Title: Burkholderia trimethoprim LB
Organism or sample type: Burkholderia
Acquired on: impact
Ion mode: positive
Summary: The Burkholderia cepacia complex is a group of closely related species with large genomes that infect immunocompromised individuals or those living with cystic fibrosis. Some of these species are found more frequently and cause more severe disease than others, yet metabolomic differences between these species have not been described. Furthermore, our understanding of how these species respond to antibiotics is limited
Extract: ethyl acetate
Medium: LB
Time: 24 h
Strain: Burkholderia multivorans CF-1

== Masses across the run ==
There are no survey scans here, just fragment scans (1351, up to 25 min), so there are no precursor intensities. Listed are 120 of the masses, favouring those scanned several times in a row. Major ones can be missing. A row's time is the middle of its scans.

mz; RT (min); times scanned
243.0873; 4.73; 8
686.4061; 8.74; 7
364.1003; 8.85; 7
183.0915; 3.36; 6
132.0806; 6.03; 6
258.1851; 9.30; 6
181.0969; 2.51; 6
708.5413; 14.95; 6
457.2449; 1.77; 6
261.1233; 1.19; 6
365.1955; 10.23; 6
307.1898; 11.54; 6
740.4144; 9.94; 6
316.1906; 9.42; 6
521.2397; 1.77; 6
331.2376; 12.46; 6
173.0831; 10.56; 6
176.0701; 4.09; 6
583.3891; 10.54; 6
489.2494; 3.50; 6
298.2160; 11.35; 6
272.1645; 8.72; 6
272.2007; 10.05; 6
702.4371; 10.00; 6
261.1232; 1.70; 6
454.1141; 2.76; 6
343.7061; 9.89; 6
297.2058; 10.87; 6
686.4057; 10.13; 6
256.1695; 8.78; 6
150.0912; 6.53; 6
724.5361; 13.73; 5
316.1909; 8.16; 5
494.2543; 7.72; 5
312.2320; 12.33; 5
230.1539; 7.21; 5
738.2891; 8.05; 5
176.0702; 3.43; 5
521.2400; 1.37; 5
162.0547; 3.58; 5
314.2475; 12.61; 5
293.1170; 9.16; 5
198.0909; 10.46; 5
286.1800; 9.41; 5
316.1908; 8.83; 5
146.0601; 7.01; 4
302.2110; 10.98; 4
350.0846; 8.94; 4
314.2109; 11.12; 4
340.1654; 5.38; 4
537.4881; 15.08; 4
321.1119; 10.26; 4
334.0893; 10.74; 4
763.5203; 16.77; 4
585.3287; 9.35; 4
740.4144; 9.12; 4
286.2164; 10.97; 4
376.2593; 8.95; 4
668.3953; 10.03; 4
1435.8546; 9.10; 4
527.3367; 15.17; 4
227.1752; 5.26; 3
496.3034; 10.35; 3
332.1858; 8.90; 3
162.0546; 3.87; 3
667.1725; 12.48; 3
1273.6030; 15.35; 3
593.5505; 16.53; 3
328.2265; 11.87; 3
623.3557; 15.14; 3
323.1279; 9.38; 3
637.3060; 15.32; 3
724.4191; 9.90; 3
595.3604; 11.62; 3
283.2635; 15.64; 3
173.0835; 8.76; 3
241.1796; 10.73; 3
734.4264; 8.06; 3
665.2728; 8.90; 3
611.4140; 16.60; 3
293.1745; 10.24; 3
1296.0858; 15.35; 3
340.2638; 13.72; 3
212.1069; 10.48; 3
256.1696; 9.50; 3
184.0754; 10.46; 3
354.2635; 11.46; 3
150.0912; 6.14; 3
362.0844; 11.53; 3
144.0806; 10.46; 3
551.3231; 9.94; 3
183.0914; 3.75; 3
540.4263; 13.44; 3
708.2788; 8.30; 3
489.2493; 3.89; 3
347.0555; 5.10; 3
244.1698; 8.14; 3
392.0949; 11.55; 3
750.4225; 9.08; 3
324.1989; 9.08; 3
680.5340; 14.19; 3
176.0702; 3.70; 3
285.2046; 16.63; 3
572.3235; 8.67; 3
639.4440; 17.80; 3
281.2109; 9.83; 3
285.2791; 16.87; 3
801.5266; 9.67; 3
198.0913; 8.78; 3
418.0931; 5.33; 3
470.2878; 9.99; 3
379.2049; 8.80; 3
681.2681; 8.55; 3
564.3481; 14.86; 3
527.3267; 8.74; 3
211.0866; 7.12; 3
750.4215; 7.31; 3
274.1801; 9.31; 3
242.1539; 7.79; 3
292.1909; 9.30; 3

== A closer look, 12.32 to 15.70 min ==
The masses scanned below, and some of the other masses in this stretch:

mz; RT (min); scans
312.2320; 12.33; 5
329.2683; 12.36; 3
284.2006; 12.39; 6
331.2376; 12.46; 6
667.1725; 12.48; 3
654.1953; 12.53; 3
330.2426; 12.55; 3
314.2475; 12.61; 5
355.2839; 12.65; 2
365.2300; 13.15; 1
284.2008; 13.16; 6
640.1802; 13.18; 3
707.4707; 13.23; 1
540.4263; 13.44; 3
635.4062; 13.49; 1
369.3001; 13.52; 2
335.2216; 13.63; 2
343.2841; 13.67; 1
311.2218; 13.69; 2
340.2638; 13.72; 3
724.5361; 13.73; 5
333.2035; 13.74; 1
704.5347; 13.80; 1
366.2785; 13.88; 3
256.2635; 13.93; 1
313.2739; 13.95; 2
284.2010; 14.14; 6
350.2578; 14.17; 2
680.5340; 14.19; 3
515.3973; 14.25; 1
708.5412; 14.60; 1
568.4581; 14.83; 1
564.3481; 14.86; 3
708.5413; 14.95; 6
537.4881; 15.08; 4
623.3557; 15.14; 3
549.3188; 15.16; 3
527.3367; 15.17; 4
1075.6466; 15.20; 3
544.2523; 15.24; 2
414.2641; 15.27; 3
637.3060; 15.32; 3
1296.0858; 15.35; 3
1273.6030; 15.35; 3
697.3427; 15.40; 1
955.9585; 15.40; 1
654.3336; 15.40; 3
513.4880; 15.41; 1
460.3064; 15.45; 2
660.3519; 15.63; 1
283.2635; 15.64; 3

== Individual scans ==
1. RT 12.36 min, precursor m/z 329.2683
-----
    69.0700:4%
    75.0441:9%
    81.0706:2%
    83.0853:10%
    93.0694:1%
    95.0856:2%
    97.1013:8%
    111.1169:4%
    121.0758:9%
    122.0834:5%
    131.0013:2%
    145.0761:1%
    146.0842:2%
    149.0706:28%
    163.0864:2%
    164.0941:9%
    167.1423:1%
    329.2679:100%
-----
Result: The ion is C19H37O4+. A better scan would help confirm this.

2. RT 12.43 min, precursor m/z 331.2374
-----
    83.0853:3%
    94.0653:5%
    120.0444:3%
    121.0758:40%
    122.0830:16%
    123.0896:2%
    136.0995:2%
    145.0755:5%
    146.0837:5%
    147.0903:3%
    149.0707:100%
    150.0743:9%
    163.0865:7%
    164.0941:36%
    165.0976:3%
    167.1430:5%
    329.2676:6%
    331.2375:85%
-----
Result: Best ion formula, uncertain: C20H31N2O2+. Estimated probability 0.82.
Fragment ions:
- 94.0653: C6H8N+
- 121.0758: C7H9N2+
- 122.0830: C7H10N2+•
- 145.0755: C9H9N2+ (C11H22O2 lost)
- 149.0707: C8H9N2O+ (C12H22O lost)
- 163.0865: C9H11N2O+ (C11H20O lost)
- 164.0941: C9H12N2O+•
- 167.1430: C11H19O+ (C9H12N2O lost)
- 331.2375: C20H31N2O2+ precursor

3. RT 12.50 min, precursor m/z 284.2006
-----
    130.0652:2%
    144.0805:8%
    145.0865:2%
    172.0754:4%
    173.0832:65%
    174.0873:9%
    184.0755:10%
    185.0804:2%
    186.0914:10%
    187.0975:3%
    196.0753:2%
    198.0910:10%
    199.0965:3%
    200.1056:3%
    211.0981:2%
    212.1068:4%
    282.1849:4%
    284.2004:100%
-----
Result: Tentatively 3-methyl-2-[(E)-non-2-enyl]-1H-quinolin-4-one, CCCCCCC=CCc1[nH]c2ccccc2c(=O)c1C (C19H25NO, [M+H]+). Estimated probability 0.62.
Candidates for C19H25NO [M+H]+, with the chance of each:
- 3-methyl-2-[(E)-non-2-enyl]-1H-quinolin-4-one, CCCCCCC=CCc1[nH]c2ccccc2c(=O)c1C (0.62)
- 2-methyl-3-[(Z)-non-2-enyl]-1H-quinolin-4-one, CCCCCCC=CCc1c(C)[nH]c2ccccc2c1=O (0.06)
- other (0.32)
Fragment ions:
- 144.0805: C10H10N+ (C9H16O lost)
- 172.0754: C11H10NO+ (C8H16 lost)
- 173.0832: C11H11NO+•
- 184.0755: C12H10NO+ (C7H16 lost)
- 186.0914: C12H12NO+ (C7H14 lost)
- 198.0910: C13H12NO+ (C6H14 lost)
- 212.1068: C14H14NO+ (C5H12 lost)
- 284.2004: C19H26NO+ precursor

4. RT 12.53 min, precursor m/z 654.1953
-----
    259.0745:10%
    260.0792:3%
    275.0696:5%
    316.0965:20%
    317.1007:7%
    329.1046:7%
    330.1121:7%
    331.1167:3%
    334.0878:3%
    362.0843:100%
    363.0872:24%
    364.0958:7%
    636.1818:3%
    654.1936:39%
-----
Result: Candidate ion formulas, none certain: C34H33NNaO11+ 0.10. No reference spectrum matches.

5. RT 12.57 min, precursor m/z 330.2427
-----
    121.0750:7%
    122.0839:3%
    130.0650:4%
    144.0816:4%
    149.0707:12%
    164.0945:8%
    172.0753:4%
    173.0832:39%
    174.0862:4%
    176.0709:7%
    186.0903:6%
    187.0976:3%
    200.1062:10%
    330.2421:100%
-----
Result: Best ion formula, uncertain: C21H32NO2+. Estimated probability 0.61. Class: Quinolines and derivatives.
Candidates for C21H31NO2 [M+H]+, with the chance of each:
- 1-hydroxy-3-methyl-2-undecylquinolin-4-one, CCCCCCCCCCCc1c(C)c(=O)c2ccccc2n1O (0.21)
- 1-hydroxy-2-methyl-3-undecylquinolin-4-one, CCCCCCCCCCCc1c(C)n(O)c2ccccc2c1=O (0.07)
- 2-dodecyl-1-hydroxyquinolin-4-one, CCCCCCCCCCCCc1cc(=O)c2ccccc2n1O (0.05)
- other (0.67)
Fragment ions:
- 130.0650: C9H8N+
- 144.0816: C10H10N+ (C11H22O2 lost)
- 172.0753: C11H10NO+ (C10H22O lost)
- 173.0832: C11H11NO+•
- 176.0709: C10H10NO2+ (C11H22 lost)
- 186.0903: C12H12NO+ (C9H20O lost)
- 200.1062: C13H14NO+ (C8H18O lost)
- 330.2421: C21H32NO2+ precursor

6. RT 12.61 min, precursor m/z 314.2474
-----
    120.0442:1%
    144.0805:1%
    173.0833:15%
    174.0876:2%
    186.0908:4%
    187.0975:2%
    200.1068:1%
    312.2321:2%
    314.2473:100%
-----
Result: Likely 3-methyl-2-undecyl-1H-quinolin-4-one, CCCCCCCCCCCc1[nH]c2ccccc2c(=O)c1C or a close isomer (C21H31NO, [M+H]+). Estimated probability 0.70. Class: Quinolines and derivatives.
Fragment ions:
- 120.0442: C7H6NO+ (C14H26 lost)
- 144.0805: C10H10N+ (C11H22O lost)
- 173.0833: C11H11NO+•
- 186.0908: C12H12NO+ (C9H20 lost)
- 200.1068: C13H14NO+ (C8H18 lost)
- 314.2473: C21H32NO+ precursor

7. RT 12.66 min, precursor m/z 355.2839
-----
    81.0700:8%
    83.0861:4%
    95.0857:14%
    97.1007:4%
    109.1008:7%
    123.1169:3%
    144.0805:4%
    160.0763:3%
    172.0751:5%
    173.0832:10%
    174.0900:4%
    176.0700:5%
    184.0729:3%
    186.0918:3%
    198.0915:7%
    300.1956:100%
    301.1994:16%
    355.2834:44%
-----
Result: Small ions: 109.1008 C8H13+, 95.0857 C7H11+, 81.0700 C6H9+. Formula: undetermined. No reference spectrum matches.

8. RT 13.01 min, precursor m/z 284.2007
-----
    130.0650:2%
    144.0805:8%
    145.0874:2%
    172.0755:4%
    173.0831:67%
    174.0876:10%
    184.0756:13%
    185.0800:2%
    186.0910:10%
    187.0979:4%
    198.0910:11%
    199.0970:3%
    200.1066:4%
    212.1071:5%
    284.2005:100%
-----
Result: Tentatively 3-methyl-2-[(E)-non-2-enyl]-1H-quinolin-4-one, CCCCCCC=CCc1[nH]c2ccccc2c(=O)c1C (C19H25NO, [M+H]+). Estimated probability 0.62.
Candidates for C19H25NO [M+H]+, with the chance of each:
- 3-methyl-2-[(E)-non-2-enyl]-1H-quinolin-4-one, CCCCCCC=CCc1[nH]c2ccccc2c(=O)c1C (0.62)
- 2-methyl-3-[(Z)-non-2-enyl]-1H-quinolin-4-one, CCCCCCC=CCc1c(C)[nH]c2ccccc2c1=O (0.06)
- other (0.32)
Fragment ions:
- 144.0805: C10H10N+ (C9H16O lost)
- 172.0755: C11H10NO+ (C8H16 lost)
- 173.0831: C11H11NO+•
- 184.0756: C12H10NO+ (C7H16 lost)
- 186.0910: C12H12NO+ (C7H14 lost)
- 198.0910: C13H12NO+ (C6H14 lost)
- 200.1066: C13H14NO+ (C6H12 lost)
- 212.1071: C14H14NO+ (C5H12 lost)
- 284.2005: C19H26NO+ precursor

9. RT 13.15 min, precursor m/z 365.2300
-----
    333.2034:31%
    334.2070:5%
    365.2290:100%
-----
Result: Ion C19H34NaO5+, likely [M+Na]+ of C19H34O5; structure open. Estimated probability 0.97.
Fragment ions:
- 333.2034: C18H30NaO4+ (CH4O lost)
- 365.2290: C19H34NaO5+ precursor

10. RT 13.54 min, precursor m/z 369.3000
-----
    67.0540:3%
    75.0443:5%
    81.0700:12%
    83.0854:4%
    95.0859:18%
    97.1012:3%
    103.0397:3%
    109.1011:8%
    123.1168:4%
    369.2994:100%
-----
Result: The ion is C22H41O4+. Estimated probability 0.98.
Fragment ions:
- 67.0540: C5H7+
- 75.0443: C3H7O2+
- 81.0700: C6H9+
- 83.0854: C6H11+
- 95.0859: C7H11+
- 97.1012: C7H13+
- 103.0397: C4H7O3+
- 109.1011: C8H13+
- 123.1168: C9H15+
- 369.2994: C22H41O4+ precursor

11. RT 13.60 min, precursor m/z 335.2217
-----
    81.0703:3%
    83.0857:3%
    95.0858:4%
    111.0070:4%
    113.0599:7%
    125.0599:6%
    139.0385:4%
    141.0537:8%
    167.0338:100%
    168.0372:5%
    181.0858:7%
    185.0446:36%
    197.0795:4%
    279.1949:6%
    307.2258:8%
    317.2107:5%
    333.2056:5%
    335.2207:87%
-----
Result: Best ion formula, uncertain: C20H31O4+. Estimated probability 0.65.
Fragment ions:
- 95.0858: C7H11+
- 113.0599: C6H9O2+
- 125.0599: C7H9O2+
- 141.0537: C7H9O3+ (C13H22O lost)
- 167.0338: C8H7O4+ (C12H24 lost)
- 181.0858: C10H13O3+ (C10H18O lost)
- 279.1949: C17H27O3+ (C3H4O lost)
- 307.2258: C19H31O3+ (CO lost)
- 317.2107: C20H29O3+ (H2O lost)
- 335.2207: C20H31O4+ precursor

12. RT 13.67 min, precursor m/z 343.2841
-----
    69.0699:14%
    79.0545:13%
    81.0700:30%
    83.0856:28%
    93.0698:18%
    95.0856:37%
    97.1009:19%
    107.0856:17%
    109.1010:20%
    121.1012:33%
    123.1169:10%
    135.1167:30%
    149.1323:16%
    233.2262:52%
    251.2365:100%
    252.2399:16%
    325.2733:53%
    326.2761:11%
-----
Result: [M+H]+ of MG 17:1, C20H38O4. Estimated probability 0.98.
Fragment ions:
- 69.0699: C5H9+
- 79.0545: C6H7+
- 81.0700: C6H9+
- 83.0856: C6H11+
- 93.0698: C7H9+
- 95.0856: C7H11+
- 97.1009: C7H13+
- 107.0856: C8H11+
- 109.1010: C8H13+
- 121.1012: C9H13+
- 123.1169: C9H15+
- 135.1167: C10H15+
- 149.1323: C11H17+
- 233.2262: C17H29+
- 251.2365: C17H31O+ (C3H8O3 lost)
- 325.2733: C20H37O3+ (H2O lost)

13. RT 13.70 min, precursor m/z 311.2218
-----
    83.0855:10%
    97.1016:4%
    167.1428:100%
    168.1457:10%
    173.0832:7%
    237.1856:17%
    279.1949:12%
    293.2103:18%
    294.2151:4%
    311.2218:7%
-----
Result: The ion is C18H31O4+. Estimated probability 0.96.
Fragment ions:
- 83.0855: C6H11+
- 97.1016: C7H13+
- 167.1428: C11H19O+ (C7H12O3 lost)
- 237.1856: C15H25O2+ (C3H6O2 lost)
- 279.1949: C17H27O3+ (CH4O lost)
- 293.2103: C18H29O3+ (H2O lost)
- 311.2218: C18H31O4+ precursor

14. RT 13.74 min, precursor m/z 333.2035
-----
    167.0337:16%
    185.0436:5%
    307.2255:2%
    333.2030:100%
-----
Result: The ion is C18H30NaO4+. Another ion of the same compound would help confirm this.

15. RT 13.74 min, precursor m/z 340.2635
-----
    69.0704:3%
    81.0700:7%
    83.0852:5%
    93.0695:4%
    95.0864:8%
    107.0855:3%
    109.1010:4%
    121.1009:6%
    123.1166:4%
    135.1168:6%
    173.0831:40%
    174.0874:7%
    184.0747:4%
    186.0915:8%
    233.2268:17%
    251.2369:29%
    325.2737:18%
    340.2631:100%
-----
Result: [M+H]+ of C23H33NO; a weak lead is 1-methyl-2-[(Z)-tridec-3-enyl]quinolin-4-one, CCCCCCCCCC=CCCc1cc(=O)c2ccccc2n1C or something close to it. Estimated probability 0.53.
Fragment ions:
- 69.0704: C5H9+
- 81.0700: C6H9+
- 83.0852: C6H11+
- 93.0695: C7H9+
- 95.0864: C7H11+
- 107.0855: C8H11+
- 109.1010: C8H13+
- 121.1009: C9H13+
- 123.1166: C9H15+
- 135.1168: C10H15+
- 173.0831: C11H11NO+•
- 184.0747: C12H10NO+ (C11H24 lost)
- 186.0915: C12H12NO+ (C11H22 lost)
- 233.2268: C17H29+ (C6H5NO lost)
- 251.2369: C17H31O+ (C6H3N lost)
- 340.2631: C23H34NO+ precursor

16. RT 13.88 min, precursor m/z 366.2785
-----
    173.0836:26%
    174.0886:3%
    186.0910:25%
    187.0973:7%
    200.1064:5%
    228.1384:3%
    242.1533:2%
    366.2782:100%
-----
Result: Ion C25H36NO+, likely [M+H]+ of C25H35NO; structure open. Estimated probability 0.99. Class: Quinolines and derivatives.
Candidates for C25H35NO [M+H]+, with the chance of each:
- 1-methyl-2-[(6Z,9Z)-pentadeca-6,9-dienyl]quinolin-4-one, CCCCCC=CCC=CCCCCCc1cc(=O)c2ccccc2n1C (0.49)
- other (0.51)
Fragment ions:
- 173.0836: C11H11NO+•
- 186.0910: C12H12NO+ (C13H24 lost)
- 200.1064: C13H14NO+ (C12H22 lost)
- 228.1384: C15H18NO+ (C10H18 lost)
- 242.1533: C16H20NO+ (C9H16 lost)
- 366.2782: C25H36NO+ precursor

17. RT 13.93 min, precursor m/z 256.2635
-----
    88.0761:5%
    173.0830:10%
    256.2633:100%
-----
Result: The ion is C16H34NO+. A better scan would help confirm this.

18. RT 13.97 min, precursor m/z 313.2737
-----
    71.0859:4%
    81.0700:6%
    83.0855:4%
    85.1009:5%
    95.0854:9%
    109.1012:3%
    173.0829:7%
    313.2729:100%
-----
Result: The ion is C19H37O3+. Estimated probability 1.00.
Fragment ions:
- 71.0859: C5H11+
- 81.0700: C6H9+
- 83.0855: C6H11+
- 85.1009: C6H13+
- 95.0854: C7H11+
- 109.1012: C8H13+
- 313.2729: C19H37O3+ precursor

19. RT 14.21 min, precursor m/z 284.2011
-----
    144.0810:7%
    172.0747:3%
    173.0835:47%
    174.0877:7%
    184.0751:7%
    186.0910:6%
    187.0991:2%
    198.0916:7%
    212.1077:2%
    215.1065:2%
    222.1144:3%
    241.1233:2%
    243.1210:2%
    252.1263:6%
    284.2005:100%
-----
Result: Tentatively 3-methyl-2-[(E)-non-2-enyl]-1H-quinolin-4-one, CCCCCCC=CCc1[nH]c2ccccc2c(=O)c1C (C19H25NO, [M+H]+). Estimated probability 0.60. Class: Quinolines and derivatives.
Candidates for C19H25NO [M+H]+, with the chance of each:
- 3-methyl-2-[(E)-non-2-enyl]-1H-quinolin-4-one, CCCCCCC=CCc1[nH]c2ccccc2c(=O)c1C (0.60)
- 2-methyl-3-[(Z)-non-2-enyl]-1H-quinolin-4-one, CCCCCCC=CCc1c(C)[nH]c2ccccc2c1=O (0.06)
- other (0.34)
Fragment ions:
- 144.0810: C10H10N+ (C9H16O lost)
- 172.0747: C11H10NO+ (C8H16 lost)
- 173.0835: C11H11NO+•
- 184.0751: C12H10NO+ (C7H16 lost)
- 186.0910: C12H12NO+ (C7H14 lost)
- 198.0916: C13H12NO+ (C6H14 lost)
- 212.1077: C14H14NO+ (C5H12 lost)
- 284.2005: C19H26NO+ precursor

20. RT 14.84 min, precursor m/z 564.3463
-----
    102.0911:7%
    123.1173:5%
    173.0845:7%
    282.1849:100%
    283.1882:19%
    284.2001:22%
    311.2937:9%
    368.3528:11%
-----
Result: Small ions: 123.1173 C9H15+, 102.0911 C5H12NO+. Formula: undetermined. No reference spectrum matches.

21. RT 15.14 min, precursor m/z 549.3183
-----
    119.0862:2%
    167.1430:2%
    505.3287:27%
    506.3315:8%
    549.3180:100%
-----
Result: Ion C32H46NaO6+, likely [M+Na]+ of C32H46O6; structure open. Estimated probability 0.90.
Fragment ions:
- 119.0862: C9H11+
- 167.1430: C11H19O+
- 505.3287: C31H46NaO4+ (CO2 lost)
- 549.3180: C32H46NaO6+ precursor

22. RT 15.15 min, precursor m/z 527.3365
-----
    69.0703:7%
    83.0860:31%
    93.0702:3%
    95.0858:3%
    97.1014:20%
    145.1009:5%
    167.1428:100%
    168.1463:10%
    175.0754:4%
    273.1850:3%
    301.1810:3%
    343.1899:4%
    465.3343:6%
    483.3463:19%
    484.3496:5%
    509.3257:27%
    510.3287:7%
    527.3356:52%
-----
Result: Elutes with scan 21, and the two masses fit one molecule, C32H46O6, as [M+Na]+ there and [M+H]+ here. So this ion is probably C32H47O6+.
Fragment ions:
- 69.0703: C5H9+
- 83.0860: C6H11+
- 97.1014: C7H13+
- 145.1009: C11H13+
- 167.1428: C11H19O+
- 175.0754: C11H11O2+
- 343.1899: C21H27O4+ (C11H20O2 lost)
- 465.3343: C31H45O3+ (CH2O3 lost)
- 483.3463: C31H47O4+ (CO2 lost)
- 509.3257: C32H45O5+ (H2O lost)
- 527.3356: C32H47O6+ precursor

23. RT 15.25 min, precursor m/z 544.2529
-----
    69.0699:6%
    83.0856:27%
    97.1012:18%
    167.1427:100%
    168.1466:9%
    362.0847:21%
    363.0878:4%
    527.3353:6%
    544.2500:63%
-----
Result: Small ions: 167.1427 C11H19O+, 97.1012 C7H13+, 83.0856 C6H11+, 69.0699 C5H9+. Formula: undetermined. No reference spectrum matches.

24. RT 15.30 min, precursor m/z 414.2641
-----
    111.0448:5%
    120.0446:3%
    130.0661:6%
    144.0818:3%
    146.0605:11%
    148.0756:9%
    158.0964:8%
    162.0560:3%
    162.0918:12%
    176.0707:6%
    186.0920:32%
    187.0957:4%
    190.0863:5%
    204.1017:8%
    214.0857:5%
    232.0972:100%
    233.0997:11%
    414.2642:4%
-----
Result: Best ion formula, uncertain: C25H36NO4+. Estimated probability 0.54.
Fragment ions:
- 111.0448: C6H7O2+
- 146.0605: C9H8NO+
- 148.0756: C9H10NO+
- 158.0964: C11H12N+
- 162.0918: C10H12NO+
- 176.0707: C10H10NO2+
- 186.0920: C12H12NO+
- 190.0863: C11H12NO2+
- 204.1017: C12H14NO2+
- 214.0857: C13H12NO2+
- 232.0972: C13H14NO3+ (C12H22O lost)
- 414.2642: C25H36NO4+ precursor

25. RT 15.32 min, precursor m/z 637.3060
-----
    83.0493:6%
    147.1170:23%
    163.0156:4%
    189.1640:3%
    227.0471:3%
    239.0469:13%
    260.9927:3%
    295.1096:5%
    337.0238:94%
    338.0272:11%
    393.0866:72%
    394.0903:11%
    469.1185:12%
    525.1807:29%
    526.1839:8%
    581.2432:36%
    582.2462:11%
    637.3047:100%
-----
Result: Best ion formula, uncertain: C33H51O8P2+. Estimated probability 0.58.
Candidates for C33H50O8P2 [M+H]+, with the chance of each:
- CC(C)(C)c1ccc(OP2(=O)OCC3(CO2)COP(=O)(Oc2ccc(C(C)(C)C)cc2C(C)(C)C)OC3)c(C(C)(C)C)c1 (0.47)
- other (0.53)
Fragment ions:
- 83.0493: C5H7O+
- 147.1170: C11H15+
- 163.0156: C5H8O4P+
- 239.0469: C11H12O4P+
- 295.1096: C15H20O4P+
- 337.0238: C11H15O8P2+
- 393.0866: C15H23O8P2+
- 469.1185: C21H27O8P2+ (C12H24 lost)
- 525.1807: C25H35O8P2+ (C8H16 lost)
- 581.2432: C29H43O8P2+ (C4H8 lost)
- 637.3047: C33H51O8P2+ precursor

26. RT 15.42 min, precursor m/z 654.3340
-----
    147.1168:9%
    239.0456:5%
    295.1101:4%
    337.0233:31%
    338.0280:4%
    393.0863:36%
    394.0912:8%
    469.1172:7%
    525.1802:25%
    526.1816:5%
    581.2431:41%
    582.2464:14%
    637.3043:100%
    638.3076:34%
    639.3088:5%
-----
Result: Small ions: 147.1168 C11H15+. Candidate ion formulas, none certain: C42H44N3O4+ 0.12; C37H47F3N3O2S+ 0.10; C39H45FN3O5+ 0.09. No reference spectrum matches.

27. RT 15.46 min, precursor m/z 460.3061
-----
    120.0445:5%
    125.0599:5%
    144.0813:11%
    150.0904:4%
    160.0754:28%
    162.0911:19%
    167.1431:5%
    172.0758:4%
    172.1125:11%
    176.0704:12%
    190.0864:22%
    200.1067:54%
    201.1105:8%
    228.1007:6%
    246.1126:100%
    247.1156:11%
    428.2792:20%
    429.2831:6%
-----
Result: Losses from the precursor: CH4O to 428.2792. Small ions: 172.1125 C12H14N+, 167.1431 C11H19O+. Formula: undetermined. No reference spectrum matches.

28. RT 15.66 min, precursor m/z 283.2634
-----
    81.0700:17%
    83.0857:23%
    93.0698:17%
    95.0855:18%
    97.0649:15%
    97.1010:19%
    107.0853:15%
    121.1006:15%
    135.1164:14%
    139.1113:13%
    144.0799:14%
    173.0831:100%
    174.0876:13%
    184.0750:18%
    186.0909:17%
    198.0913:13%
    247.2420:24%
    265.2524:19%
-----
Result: Ion C18H35O2+, likely [M+H]+ of C18H34O2; structure open. Estimated probability 0.72.
Fragment ions:
- 81.0700: C6H9+
- 83.0857: C6H11+
- 93.0698: C7H9+
- 95.0855: C7H11+ (C11H24O2 lost)
- 97.0649: C6H9O+ (C12H26O lost)
- 97.1010: C7H13+ (C11H22O2 lost)
- 107.0853: C8H11+
- 121.1006: C9H13+
- 135.1164: C10H15+
- 139.1113: C9H15O+ (C9H20O lost)
- 247.2420: C18H31+ (2 H2O lost)
- 265.2524: C18H33O+ (H2O lost)

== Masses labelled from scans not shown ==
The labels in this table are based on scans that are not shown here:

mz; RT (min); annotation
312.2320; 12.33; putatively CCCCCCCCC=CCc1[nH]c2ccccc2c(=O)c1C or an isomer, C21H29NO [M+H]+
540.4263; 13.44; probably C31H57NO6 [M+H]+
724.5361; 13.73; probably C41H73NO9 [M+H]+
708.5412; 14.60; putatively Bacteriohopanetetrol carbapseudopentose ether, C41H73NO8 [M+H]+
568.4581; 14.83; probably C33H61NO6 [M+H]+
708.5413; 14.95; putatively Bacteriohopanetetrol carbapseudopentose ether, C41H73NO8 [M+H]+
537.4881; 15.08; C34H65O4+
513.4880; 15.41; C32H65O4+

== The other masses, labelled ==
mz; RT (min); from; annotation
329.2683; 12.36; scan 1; probably C19H37O4+
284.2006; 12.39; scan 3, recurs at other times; tentatively 3-methyl-2-[(E)-non-2-enyl]-1H-quinolin-4-one, C19H25NO [M+H]+ (perhaps background, or a peak's tail)
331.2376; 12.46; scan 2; tentatively C20H31N2O2+
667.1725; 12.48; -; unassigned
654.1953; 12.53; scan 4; unassigned
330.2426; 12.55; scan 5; tentatively C21H32NO2+
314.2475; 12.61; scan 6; likely 3-methyl-2-undecyl-1H-quinolin-4-one or an isomer, C21H31NO [M+H]+
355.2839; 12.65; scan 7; unassigned
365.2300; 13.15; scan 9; probably C19H34O5 [M+Na]+
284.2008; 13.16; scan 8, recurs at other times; tentatively 3-methyl-2-[(E)-non-2-enyl]-1H-quinolin-4-one, C19H25NO [M+H]+ (perhaps background, or a peak's tail)
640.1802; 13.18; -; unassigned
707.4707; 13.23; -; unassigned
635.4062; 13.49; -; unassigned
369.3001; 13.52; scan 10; C22H41O4+
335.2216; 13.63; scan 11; tentatively C20H31O4+
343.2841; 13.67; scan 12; MG 17:1, C20H38O4 [M+H]+
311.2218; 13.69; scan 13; C18H31O4+
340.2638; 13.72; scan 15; tentatively 1-methyl-2-[(Z)-tridec-3-enyl]quinolin-4-one or an isomer, C23H33NO [M+H]+
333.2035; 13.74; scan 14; probably C18H30NaO4+
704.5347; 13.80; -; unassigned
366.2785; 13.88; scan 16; probably C25H35NO [M+H]+
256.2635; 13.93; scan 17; probably C16H34NO+
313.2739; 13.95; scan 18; C19H37O3+
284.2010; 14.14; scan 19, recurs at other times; tentatively 3-methyl-2-[(E)-non-2-enyl]-1H-quinolin-4-one, C19H25NO [M+H]+ (perhaps background, or a peak's tail)
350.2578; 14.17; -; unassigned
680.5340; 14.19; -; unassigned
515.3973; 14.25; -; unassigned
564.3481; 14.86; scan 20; unassigned
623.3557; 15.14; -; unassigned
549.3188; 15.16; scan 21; probably C32H46O6 [M+Na]+
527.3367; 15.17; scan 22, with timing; probably [M+H]+ of the molecule that gives 549.3188 (C32H46O6)
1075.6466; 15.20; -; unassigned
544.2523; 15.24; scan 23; unassigned
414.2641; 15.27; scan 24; tentatively C25H36NO4+
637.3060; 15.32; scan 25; tentatively C33H51O8P2+
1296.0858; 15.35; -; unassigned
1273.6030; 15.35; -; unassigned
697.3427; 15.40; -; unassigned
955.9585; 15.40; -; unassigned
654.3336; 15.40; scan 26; unassigned
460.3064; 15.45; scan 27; unassigned
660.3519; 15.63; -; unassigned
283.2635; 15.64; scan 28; probably C18H34O2 [M+H]+

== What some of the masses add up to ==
- At 15.16 min, 2 masses probably come from one molecule, C32H46O6: 549.3188 [M+Na]+ and 527.3367 [M+H]+.